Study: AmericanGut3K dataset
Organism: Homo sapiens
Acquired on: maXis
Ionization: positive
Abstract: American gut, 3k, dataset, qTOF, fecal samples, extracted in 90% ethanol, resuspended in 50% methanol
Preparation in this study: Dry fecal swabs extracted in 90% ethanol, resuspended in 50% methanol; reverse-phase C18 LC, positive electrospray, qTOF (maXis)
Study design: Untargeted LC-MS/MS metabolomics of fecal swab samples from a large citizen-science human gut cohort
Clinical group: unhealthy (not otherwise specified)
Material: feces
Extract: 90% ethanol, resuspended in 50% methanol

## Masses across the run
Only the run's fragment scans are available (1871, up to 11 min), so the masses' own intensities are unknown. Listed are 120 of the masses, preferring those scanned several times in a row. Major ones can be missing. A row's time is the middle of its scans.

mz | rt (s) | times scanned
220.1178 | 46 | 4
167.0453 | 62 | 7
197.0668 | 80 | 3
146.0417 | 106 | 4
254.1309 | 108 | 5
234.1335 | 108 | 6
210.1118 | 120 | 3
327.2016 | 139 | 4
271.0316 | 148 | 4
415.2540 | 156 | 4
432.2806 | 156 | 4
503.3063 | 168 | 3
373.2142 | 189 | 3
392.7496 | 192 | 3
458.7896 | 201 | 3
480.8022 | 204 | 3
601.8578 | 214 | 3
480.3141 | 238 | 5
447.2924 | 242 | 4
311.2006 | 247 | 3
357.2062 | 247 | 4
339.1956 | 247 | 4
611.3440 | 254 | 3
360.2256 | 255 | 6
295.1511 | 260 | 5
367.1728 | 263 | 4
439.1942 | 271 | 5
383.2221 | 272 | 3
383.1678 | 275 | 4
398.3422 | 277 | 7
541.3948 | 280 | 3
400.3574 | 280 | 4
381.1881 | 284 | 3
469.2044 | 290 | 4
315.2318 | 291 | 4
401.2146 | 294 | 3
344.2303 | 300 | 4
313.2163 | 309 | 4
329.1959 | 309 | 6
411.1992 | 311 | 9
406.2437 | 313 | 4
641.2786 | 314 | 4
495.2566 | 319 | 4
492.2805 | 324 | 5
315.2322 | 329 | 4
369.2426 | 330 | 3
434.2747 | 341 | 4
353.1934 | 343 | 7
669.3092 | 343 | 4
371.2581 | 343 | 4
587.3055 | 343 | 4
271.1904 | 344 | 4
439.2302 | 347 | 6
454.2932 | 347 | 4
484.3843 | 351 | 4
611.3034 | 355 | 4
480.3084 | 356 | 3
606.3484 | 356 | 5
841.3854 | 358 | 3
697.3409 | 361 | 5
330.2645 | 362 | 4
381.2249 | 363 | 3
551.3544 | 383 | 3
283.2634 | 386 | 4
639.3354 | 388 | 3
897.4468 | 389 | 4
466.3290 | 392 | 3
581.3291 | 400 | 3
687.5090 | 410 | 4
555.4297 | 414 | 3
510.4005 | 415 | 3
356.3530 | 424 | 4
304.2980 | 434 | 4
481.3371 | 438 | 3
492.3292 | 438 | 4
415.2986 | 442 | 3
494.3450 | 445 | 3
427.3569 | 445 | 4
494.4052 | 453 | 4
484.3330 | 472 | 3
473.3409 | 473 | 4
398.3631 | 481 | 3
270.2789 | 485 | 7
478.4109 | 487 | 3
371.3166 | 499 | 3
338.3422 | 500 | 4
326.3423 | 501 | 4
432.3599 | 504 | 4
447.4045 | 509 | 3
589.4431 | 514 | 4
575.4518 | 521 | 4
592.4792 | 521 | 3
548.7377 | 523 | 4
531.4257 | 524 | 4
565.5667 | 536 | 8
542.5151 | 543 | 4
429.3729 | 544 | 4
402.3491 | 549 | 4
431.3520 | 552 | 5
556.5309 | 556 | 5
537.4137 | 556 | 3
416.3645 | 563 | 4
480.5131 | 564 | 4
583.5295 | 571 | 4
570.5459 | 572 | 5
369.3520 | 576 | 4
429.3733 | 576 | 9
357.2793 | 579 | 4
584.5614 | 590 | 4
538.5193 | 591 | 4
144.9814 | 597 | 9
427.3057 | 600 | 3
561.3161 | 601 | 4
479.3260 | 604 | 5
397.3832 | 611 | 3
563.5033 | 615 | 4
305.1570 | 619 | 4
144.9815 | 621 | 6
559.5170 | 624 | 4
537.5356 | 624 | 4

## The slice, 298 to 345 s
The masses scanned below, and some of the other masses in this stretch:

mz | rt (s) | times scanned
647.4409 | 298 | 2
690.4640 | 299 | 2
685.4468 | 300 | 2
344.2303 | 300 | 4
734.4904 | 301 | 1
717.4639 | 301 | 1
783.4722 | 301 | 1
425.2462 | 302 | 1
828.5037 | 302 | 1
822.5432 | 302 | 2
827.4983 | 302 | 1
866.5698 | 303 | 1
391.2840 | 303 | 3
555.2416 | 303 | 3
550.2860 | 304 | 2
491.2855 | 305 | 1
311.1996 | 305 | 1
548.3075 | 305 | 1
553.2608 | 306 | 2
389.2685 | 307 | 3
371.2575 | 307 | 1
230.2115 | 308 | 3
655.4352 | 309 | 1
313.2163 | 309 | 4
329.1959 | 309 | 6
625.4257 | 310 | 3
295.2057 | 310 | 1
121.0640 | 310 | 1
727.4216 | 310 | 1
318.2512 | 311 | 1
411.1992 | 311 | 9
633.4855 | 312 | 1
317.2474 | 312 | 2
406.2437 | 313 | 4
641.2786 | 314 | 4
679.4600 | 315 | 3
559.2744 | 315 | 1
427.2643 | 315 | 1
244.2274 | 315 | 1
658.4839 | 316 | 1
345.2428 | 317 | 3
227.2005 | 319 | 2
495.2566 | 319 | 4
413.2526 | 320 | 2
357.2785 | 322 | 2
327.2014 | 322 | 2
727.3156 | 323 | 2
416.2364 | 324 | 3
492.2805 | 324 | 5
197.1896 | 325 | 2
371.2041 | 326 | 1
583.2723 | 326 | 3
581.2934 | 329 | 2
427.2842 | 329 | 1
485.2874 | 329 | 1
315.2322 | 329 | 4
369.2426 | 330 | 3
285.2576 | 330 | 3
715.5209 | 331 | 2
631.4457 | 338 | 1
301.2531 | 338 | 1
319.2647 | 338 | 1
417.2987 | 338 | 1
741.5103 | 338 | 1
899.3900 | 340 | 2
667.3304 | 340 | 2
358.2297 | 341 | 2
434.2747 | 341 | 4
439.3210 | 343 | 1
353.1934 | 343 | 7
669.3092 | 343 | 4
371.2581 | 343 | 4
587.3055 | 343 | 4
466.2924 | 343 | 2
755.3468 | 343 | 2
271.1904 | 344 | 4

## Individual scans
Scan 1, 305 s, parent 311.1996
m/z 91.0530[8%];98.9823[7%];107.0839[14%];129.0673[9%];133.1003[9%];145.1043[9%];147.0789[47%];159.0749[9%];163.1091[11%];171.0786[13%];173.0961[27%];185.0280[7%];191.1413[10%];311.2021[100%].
By mass alone: 133.1003 C10H13+. No confident formula. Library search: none.

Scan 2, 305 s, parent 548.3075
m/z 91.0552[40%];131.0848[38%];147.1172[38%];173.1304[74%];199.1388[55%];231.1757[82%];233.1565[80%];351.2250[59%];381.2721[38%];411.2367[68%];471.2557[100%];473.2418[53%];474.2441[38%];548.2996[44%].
Best ion formula, uncertain: C26H46NO11+. A better scan would help confirm this.

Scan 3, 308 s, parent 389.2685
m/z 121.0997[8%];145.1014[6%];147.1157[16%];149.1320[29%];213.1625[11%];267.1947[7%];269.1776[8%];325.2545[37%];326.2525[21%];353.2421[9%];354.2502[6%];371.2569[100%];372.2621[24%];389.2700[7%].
The ion is C24H37O4+. A better scan would help confirm this.
Chance of each structure for C24H36O4 [M+H]+: 3,12-Diketocholanic acid, CC(CCC(=O)O)C1CCC2C3CCC4CC(=O)CCC4(C)C3CC(=O)C12C (0.10); 3,11-Dioxo-5beta-cholan-24-oic Acid, CC(CCC(=O)O)C1CCC2C3CCC4CC(=O)CCC4(C)C3C(=O)CC12C (0.04); not listed (0.86)
Peaks: 389.2700 = precursor; 371.2569 = C24H35O3+; 267.1947 = C16H27O3+; 213.1625 = C16H21+; 149.1320 = C11H17+; 147.1157 = C11H15+; 145.1014 = C11H13+

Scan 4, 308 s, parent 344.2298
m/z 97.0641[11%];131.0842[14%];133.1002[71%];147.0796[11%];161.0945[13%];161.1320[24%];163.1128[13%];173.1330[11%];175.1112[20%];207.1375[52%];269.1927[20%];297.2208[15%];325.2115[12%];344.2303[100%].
By mass alone: 173.1330 C13H17+, 161.1320 C12H17+, 133.1002 C10H13+. No confident formula. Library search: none.

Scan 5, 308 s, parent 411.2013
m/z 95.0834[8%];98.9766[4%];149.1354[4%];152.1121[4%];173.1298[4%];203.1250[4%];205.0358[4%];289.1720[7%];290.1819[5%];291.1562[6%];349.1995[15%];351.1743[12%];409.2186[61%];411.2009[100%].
The ion is C19H32NaO8+. A better scan would help confirm this.

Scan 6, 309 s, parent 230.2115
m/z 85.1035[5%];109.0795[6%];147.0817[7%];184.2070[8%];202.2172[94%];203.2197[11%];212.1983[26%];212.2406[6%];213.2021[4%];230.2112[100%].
Likely formula C13H27NO2 ([M+H]+, ion C13H28NO2+). A better scan would help confirm this.
Peaks: 230.2112 = precursor; 202.2172 = C12H28NO+

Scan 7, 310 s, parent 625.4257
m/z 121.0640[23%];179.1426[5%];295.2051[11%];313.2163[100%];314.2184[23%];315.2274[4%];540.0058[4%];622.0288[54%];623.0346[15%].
Best ion formula, uncertain: C42H57O4+. Another ion of the same compound would help confirm this.
Peaks: 313.2163 = C21H29O2+; 295.2051 = C21H27O+; 179.1426 = C12H19O+; 121.0640 = C8H9O+

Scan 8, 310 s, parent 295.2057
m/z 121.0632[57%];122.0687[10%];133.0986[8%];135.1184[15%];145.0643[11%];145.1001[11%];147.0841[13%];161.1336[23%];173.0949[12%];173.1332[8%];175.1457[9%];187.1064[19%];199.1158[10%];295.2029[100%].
Best ion formula, uncertain: C21H27O+.

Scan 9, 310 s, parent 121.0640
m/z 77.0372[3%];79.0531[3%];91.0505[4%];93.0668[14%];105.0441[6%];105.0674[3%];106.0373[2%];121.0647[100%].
Best ion formula, uncertain: C8H9O+. Possibly formed in the source.

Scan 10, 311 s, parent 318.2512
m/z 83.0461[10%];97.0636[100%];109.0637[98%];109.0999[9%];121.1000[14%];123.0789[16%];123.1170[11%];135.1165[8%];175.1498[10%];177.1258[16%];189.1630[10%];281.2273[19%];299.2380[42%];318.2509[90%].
The ion is C21H33O2+. What was isolated is the M+1 isotope of that ion.

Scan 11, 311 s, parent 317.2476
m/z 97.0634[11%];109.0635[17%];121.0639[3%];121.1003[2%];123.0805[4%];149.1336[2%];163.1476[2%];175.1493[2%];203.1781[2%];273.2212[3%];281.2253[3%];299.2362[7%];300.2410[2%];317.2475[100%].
Tentatively 20-hydroxypregn-4-en-3-one, CC(O)C1CCC2C3CCC4=CC(=O)CCC4(C)C3CCC12C (C21H32O2, [M+H]+).
Chance of each structure for C21H32O2 [M+H]+: 20-hydroxypregn-4-en-3-one, CC(O)C1CCC2C3CCC4=CC(=O)CCC4(C)C3CCC12C (0.54); Calusterone, CC1CC2=CC(=O)CCC2(C)C2CCC3(C)C(CCC3(C)O)C12 (0.07); CC1CC2=CC(=O)CCC2(C)C2CCC3(C)C(O)CCC3C12C (0.04); not listed (0.35)
Peaks: 317.2475 = precursor; 299.2362 = C21H31O+; 281.2253 = C21H29+; 273.2212 = C19H29O+; 203.1781 = C15H23+; 163.1476 = C12H19+; 123.0805 = C8H11O+; 121.1003 = C9H13+; 121.0639 = C8H9O+; 109.0635 = C7H9O+

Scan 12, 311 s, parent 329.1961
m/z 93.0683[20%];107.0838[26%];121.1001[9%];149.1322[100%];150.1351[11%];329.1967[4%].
Likely formula C17H28O6 ([M+H]+, ion C17H29O6+). A better scan would help confirm this.
Peaks: 329.1967 = precursor; 149.1322 = C11H17+; 121.1001 = C9H13+

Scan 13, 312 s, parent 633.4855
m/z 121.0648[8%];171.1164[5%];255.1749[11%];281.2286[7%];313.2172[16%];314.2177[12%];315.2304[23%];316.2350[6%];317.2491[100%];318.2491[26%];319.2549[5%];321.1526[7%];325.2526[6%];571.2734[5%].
Elutes with scan 11, and together they fit one molecule, C21H32O2, as [M+H]+ there and [2M+H]+ here. Without that clue: The ion at 317.2491 would be the monomer if this is a proton-bound dimer. By mass alone: 171.1164 C13H15+, 121.0648 C8H9O+. No confident formula. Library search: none.

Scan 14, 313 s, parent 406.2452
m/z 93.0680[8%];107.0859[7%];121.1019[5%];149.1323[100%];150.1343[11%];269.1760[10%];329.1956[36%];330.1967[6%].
Best ion formula, uncertain: C19H36NO8+. A better scan would help confirm this.
Peaks: 329.1956 = C17H29O6+; 149.1323 = C11H17+; 107.0859 = C8H11+

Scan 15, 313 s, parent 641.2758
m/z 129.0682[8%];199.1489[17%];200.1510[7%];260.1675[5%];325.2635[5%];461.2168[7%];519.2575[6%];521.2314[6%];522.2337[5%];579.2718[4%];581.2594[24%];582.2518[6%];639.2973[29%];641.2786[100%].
No confident formula. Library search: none.

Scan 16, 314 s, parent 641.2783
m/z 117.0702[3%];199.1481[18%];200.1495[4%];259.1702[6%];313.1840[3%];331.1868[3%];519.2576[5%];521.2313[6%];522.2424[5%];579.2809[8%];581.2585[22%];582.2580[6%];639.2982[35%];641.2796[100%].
Mass differences fit C2H4O2 to 581.2585. By mass alone: 117.0702 C9H9+. No confident formula. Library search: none.

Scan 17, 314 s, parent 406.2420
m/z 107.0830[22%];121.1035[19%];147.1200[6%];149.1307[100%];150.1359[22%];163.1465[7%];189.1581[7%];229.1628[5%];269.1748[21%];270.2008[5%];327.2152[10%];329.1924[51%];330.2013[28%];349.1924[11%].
Best ion formula, uncertain: C19H36NO8+. A better scan would help confirm this. Much of the strong signal is not assigned to this ion.

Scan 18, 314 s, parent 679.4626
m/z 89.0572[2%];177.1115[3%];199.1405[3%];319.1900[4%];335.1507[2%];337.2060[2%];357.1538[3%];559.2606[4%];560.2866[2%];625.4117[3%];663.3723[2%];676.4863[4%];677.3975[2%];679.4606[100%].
Best ion formula, uncertain: C33H68NaO12+. Another ion of the same compound would help confirm this.

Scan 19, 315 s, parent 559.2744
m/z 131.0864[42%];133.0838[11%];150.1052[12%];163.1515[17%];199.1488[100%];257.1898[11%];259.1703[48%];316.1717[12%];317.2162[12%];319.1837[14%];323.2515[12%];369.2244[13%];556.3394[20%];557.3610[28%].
Best ion formula, uncertain: C27H43O12+. A better scan would help confirm this.

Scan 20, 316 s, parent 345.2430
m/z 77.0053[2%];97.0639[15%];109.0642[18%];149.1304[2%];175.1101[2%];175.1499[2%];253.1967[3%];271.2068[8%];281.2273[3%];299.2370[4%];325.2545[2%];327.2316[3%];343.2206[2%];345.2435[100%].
Tentatively 3-oxo-23,24-bisnor-4-cholenoate, CC(C(=O)O)C1CCC2C3CCC4=CC(=O)CCC4(C)C3CCC12C (C22H32O3, [M+H]+).
Chance of each structure for C22H32O3 [M+H]+: 3-oxo-23,24-bisnor-4-cholenoate, CC(C(=O)O)C1CCC2C3CCC4=CC(=O)CCC4(C)C3CCC12C (0.52); CC(O)(C=O)C1CCC2C3CCC4=CC(=O)CCC4(C)C3CCC21C (0.06); Testosterone propionate, CCC(=O)OC1CCC2C3CC=C4CC(=O)CCC4(C)C3CCC12C (0.04); not listed (0.38)
Peaks: 345.2435 = precursor; 327.2316 = C22H31O2+; 299.2370 = C21H31O+; 281.2273 = C21H29+; 175.1101 = C12H15O+; 109.0642 = C7H9O+; 97.0639 = C6H9O+

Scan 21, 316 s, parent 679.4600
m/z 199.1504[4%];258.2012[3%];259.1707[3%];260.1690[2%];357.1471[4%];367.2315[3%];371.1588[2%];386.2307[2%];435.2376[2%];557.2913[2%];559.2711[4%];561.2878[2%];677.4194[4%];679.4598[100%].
Best ion formula, uncertain: C33H68NaO12+. Another ion of the same compound would help confirm this.

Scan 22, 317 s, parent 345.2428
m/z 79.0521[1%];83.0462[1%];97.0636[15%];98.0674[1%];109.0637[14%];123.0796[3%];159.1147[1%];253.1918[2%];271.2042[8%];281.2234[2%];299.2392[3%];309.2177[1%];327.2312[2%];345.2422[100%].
Tentatively 3-oxo-23,24-bisnor-4-cholenoate, CC(C(=O)O)C1CCC2C3CCC4=CC(=O)CCC4(C)C3CCC12C (C22H32O3, [M+H]+). Likely class: Steroids and steroid derivatives.
Chance of each structure for C22H32O3 [M+H]+: 3-oxo-23,24-bisnor-4-cholenoate, CC(C(=O)O)C1CCC2C3CCC4=CC(=O)CCC4(C)C3CCC12C (0.55); CC(O)(C=O)C1CCC2C3CCC4=CC(=O)CCC4(C)C3CCC21C (0.06); Testosterone propionate, CCC(=O)OC1CCC2C3CC=C4CC(=O)CCC4(C)C3CCC12C (0.04); not listed (0.35)
Peaks: 345.2422 = precursor; 327.2312 = C22H31O2+; 271.2042 = C19H27O+; 123.0796 = C8H11O+; 109.0637 = C7H9O+; 97.0636 = C6H9O+

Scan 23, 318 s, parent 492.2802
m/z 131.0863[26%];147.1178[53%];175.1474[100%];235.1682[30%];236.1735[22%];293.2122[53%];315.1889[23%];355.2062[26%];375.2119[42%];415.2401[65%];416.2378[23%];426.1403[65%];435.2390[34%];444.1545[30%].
The ion is C23H42NO10+. A better scan would help confirm this.

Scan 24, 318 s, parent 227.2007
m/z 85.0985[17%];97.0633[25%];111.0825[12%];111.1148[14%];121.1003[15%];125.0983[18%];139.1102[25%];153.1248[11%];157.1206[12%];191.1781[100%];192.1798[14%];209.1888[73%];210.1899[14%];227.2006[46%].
Likely formula C14H26O2 ([M+H]+, ion C14H27O2+). A better scan would help confirm this.
Peaks: 227.2006 = precursor; 209.1888 = C14H25O+; 191.1781 = C14H23+; 121.1003 = C9H13+

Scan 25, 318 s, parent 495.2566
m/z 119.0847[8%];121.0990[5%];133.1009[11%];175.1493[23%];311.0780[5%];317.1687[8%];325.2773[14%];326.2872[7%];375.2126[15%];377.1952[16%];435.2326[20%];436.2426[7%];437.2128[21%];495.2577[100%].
Best ion formula, uncertain: C24H40NaO9+.
Peaks: 495.2577 = precursor; 437.2128 = C21H34NaO8+; 435.2326 = C22H36NaO7+; 377.1952 = C21H29O6+; 375.2126 = C20H32NaO5+; 133.1009 = C10H13+; 119.0847 = C9H11+

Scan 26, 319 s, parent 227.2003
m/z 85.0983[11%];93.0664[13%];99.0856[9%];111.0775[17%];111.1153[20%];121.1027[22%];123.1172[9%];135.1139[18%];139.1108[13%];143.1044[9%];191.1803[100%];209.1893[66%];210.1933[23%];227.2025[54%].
Mass differences fit H2O to 209.1893. By mass alone: 123.1172 C9H15+. No confident formula. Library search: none.

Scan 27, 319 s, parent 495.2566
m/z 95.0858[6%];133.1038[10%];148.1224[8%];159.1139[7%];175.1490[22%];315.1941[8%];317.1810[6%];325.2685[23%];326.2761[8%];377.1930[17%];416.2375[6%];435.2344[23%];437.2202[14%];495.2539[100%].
Best ion formula, uncertain: C24H40NaO9+. A better scan would help confirm this.

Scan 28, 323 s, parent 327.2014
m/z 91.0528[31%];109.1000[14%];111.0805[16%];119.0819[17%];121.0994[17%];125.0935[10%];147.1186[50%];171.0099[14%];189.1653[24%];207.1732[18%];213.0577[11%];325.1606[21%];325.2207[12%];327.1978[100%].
By mass alone: 111.0805 C7H11O+. No confident formula. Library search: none.

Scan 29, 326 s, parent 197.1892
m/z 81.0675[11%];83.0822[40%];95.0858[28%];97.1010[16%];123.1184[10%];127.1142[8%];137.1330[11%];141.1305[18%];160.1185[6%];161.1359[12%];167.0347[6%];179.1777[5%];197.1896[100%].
The ion is C13H25O+. A better scan would help confirm this.

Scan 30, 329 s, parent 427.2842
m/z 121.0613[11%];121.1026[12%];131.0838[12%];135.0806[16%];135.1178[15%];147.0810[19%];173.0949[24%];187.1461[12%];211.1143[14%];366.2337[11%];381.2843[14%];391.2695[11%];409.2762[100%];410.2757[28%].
Best ion formula, uncertain: C27H39O4+. A better scan would help confirm this.

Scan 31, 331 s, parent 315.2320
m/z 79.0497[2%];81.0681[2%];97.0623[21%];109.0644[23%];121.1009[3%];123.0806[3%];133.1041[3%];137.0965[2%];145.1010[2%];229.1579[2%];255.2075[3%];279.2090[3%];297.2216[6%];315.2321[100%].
Tentatively progesterone, CC(=O)C1CCC2C3CCC4=CC(=O)CCC4(C)C3CCC12C (C21H30O2, [M+H]+).
Chance of each structure for C21H30O2 [M+H]+: progesterone, CC(=O)C1CCC2C3CCC4=CC(=O)CCC4(C)C3CCC12C (0.52); CC(=O)C1CCC2C1CCC1(C)C2CCC2=CC(=O)CCC21C (0.16); CC(=O)C1CCC2C3CCC4=CC(=O)CCC4C3(C)CCC12C (0.06); CC(=O)C1CCC2C3CCC4=CCC(=O)CC4(C)C3CCC12C (0.04); not listed (0.22)
Peaks: 315.2321 = precursor; 297.2216 = C21H29O+; 279.2090 = C21H27+; 229.1579 = C16H21O+; 145.1010 = C11H13+; 137.0965 = C9H13O+; 123.0806 = C8H11O+; 121.1009 = C9H13+; 109.0644 = C7H9O+

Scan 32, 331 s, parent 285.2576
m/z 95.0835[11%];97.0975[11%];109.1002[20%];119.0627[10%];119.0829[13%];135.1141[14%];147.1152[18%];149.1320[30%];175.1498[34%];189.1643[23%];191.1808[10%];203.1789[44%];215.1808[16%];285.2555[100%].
Best ion formula, uncertain: C21H33+. A better scan would help confirm this.

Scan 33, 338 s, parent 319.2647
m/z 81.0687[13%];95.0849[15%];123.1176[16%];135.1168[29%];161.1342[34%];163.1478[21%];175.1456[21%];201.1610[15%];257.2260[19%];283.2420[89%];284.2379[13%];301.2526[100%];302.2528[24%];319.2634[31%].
Tentatively 3alpha-hydroxy-5alpha-pregnan-20-one, CC(=O)C1CCC2C3CCC4CC(O)CCC4(C)C3CCC12C or a related isomer (C21H34O2, [M+H]+).
Chance of each structure for C21H34O2 [M+H]+: 3alpha-hydroxy-5alpha-pregnan-20-one, CC(=O)C1CCC2C3CCC4CC(O)CCC4(C)C3CCC12C (0.32); CC(=O)C1CCC2C3CCC4CC(C)(O)CCC4C3CCC12C (0.06); CC(=O)C1CCC2C3CCC4(C)CC(O)CCC4C3CCC12C (0.04); CC=C1CCC2C3CCC4CC(O)CCC4(C)C3C(O)CC12C (0.03); not listed (0.55)
Peaks: 319.2634 = precursor; 301.2526 = C21H33O+; 283.2420 = C21H31+; 257.2260 = C19H29+; 163.1478 = C12H19+; 135.1168 = C10H15+; 95.0849 = C7H11+; 81.0687 = C6H9+

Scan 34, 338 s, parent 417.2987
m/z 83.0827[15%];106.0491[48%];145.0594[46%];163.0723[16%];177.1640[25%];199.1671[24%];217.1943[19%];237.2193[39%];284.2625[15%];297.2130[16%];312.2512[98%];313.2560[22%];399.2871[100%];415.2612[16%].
Likely formula C21H40N2O6 ([M+H]+, ion C21H41N2O6+). A better scan would help confirm this.
Chance of each structure for C21H40N2O6 [M+H]+: CCCCCCCCCCCCCC(O)CC(=O)NCC(=O)NC(CO)C(=O)O (in silico) (0.12); CC(C)CCCCCCCCCCC(O)CC(=O)NCC(=O)NC(CO)C(=O)O (in silico) (0.03); not listed (0.85)
Peaks: 312.2512 = C18H34NO3+; 237.2193 = C16H29O+; 217.1943 = C16H25+; 177.1640 = C13H21+; 145.0594 = C5H9N2O3+; 106.0491 = C3H8NO3+

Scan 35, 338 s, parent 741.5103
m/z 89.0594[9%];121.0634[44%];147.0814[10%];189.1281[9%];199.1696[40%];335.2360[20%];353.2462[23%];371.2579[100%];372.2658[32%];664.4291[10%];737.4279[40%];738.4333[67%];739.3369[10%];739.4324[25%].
Best ion formula, uncertain: C48H69O6+. A better scan would help confirm this.
Peaks: 372.2658 = C24H36O3+•; 371.2579 = C24H35O3+; 353.2462 = C24H33O2+; 335.2360 = C24H31O+; 199.1696 = C12H23O2+; 189.1281 = C13H17O+

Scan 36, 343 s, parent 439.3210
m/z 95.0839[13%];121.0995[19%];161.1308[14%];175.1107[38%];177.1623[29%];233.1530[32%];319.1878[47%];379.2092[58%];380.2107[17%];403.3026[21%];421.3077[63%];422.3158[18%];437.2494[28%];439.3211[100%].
The ion is C29H43O3+.

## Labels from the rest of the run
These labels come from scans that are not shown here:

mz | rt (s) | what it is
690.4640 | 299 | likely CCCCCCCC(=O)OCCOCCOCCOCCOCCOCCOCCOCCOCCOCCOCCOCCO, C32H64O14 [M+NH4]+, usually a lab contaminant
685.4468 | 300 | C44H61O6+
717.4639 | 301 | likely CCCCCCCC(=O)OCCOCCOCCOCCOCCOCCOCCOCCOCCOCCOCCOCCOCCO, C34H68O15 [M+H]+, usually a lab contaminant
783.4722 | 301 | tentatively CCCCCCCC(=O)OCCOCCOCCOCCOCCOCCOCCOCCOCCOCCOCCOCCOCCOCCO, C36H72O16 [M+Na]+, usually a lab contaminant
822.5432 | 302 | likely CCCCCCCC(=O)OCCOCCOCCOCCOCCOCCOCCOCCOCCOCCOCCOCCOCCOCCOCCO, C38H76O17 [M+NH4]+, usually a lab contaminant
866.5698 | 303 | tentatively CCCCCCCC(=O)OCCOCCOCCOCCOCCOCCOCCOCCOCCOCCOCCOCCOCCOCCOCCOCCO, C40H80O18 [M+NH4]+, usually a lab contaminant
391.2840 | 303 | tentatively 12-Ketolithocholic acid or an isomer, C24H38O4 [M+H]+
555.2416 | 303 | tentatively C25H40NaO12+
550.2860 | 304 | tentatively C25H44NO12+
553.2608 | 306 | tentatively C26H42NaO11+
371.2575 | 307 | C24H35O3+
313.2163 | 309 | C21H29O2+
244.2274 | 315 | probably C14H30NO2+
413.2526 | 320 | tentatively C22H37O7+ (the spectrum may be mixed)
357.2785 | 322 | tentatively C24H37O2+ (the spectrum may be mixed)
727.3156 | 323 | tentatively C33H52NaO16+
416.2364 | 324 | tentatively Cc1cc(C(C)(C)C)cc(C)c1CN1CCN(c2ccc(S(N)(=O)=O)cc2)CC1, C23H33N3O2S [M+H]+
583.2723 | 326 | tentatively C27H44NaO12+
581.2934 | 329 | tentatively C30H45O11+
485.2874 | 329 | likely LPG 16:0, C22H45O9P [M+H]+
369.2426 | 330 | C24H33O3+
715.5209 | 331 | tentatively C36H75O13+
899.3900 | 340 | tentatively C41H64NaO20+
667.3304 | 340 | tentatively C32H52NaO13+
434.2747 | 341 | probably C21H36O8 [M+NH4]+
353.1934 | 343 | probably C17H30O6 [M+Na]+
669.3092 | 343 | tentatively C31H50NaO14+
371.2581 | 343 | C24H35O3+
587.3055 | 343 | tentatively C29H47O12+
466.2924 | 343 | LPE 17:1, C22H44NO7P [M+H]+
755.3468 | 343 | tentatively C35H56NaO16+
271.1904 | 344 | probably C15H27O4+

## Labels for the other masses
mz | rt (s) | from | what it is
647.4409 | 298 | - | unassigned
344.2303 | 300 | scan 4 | unassigned
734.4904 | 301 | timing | probably [M+NH4]+ of the molecule that gives 717.4639 (C34H68O15), usually a lab contaminant
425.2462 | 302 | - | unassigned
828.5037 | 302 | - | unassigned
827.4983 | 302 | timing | probably [M+Na]+ of the molecule that gives 822.5432 (C38H76O17), usually a lab contaminant
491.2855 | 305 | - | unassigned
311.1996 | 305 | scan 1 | unassigned
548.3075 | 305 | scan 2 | tentatively C26H46NO11+
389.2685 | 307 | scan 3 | probably C24H37O4+
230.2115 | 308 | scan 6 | probably C13H27NO2 [M+H]+
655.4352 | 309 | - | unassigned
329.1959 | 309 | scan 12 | probably C17H28O6 [M+H]+
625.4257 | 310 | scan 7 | tentatively C42H57O4+
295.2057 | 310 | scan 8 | tentatively C21H27O+
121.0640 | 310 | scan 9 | tentatively C8H9O+
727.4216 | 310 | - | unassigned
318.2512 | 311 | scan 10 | perhaps an isotope peak of C21H33O2+
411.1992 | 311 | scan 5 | probably C19H32NaO8+
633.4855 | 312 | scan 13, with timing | probably [2M+H]+ of the molecule that gives 317.2474 (tentatively 20-hydroxypregn-4-en-3-one)
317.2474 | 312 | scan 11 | tentatively 20-hydroxypregn-4-en-3-one, C21H32O2 [M+H]+
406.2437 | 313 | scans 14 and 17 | tentatively C19H36NO8+
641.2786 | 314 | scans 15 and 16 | unassigned
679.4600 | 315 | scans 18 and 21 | tentatively C33H68NaO12+
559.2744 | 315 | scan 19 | tentatively C27H43O12+
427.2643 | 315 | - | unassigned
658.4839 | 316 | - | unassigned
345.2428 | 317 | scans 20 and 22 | tentatively 3-oxo-23,24-bisnor-4-cholenoate, C22H32O3 [M+H]+
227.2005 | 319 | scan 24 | probably C14H26O2 [M+H]+
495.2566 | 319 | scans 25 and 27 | tentatively C24H40NaO9+
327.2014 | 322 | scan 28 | unassigned
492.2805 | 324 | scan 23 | probably C23H42NO10+
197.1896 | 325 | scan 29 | probably C13H25O+
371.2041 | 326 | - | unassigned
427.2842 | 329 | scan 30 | tentatively C27H39O4+
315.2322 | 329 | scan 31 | tentatively progesterone, C21H30O2 [M+H]+
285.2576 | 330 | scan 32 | tentatively C21H33+
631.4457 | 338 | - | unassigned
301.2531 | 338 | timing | probably [M+H-H2O]+ of the molecule that gives 319.2647 (tentatively 3alpha-hydroxy-5alpha-pregnan-20-one or an isomer)
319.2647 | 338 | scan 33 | tentatively 3alpha-hydroxy-5alpha-pregnan-20-one or an isomer, C21H34O2 [M+H]+
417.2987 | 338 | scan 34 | probably C21H40N2O6 [M+H]+
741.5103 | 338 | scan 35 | tentatively C48H69O6+
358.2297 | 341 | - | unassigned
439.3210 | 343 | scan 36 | probably C29H43O3+

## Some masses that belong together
- At 301 s, 2 masses probably come from one molecule, likely CCCCCCCC(=O)OCCOCCOCCOCCOCCOCCOCCOCCOCCOCCOCCOCCOCCO (C34H68O15), usually a lab contaminant: 717.4639 [M+H]+ and 734.4904 [M+NH4]+.
- At 302 s, 2 masses probably come from one molecule, likely CCCCCCCC(=O)OCCOCCOCCOCCOCCOCCOCCOCCOCCOCCOCCOCCOCCOCCOCCO (C38H76O17), usually a lab contaminant: 822.5432 [M+NH4]+ and 827.4983 [M+Na]+.
- At 312 s, 2 masses probably come from one molecule, tentatively 20-hydroxypregn-4-en-3-one (C21H32O2): 317.2474 [M+H]+ and 633.4855 [2M+H]+.
- At 338 s, 2 masses probably come from one molecule, tentatively 3alpha-hydroxy-5alpha-pregnan-20-one or an isomer (C21H34O2): 319.2647 [M+H]+ and 301.2531 [M+H-H2O]+.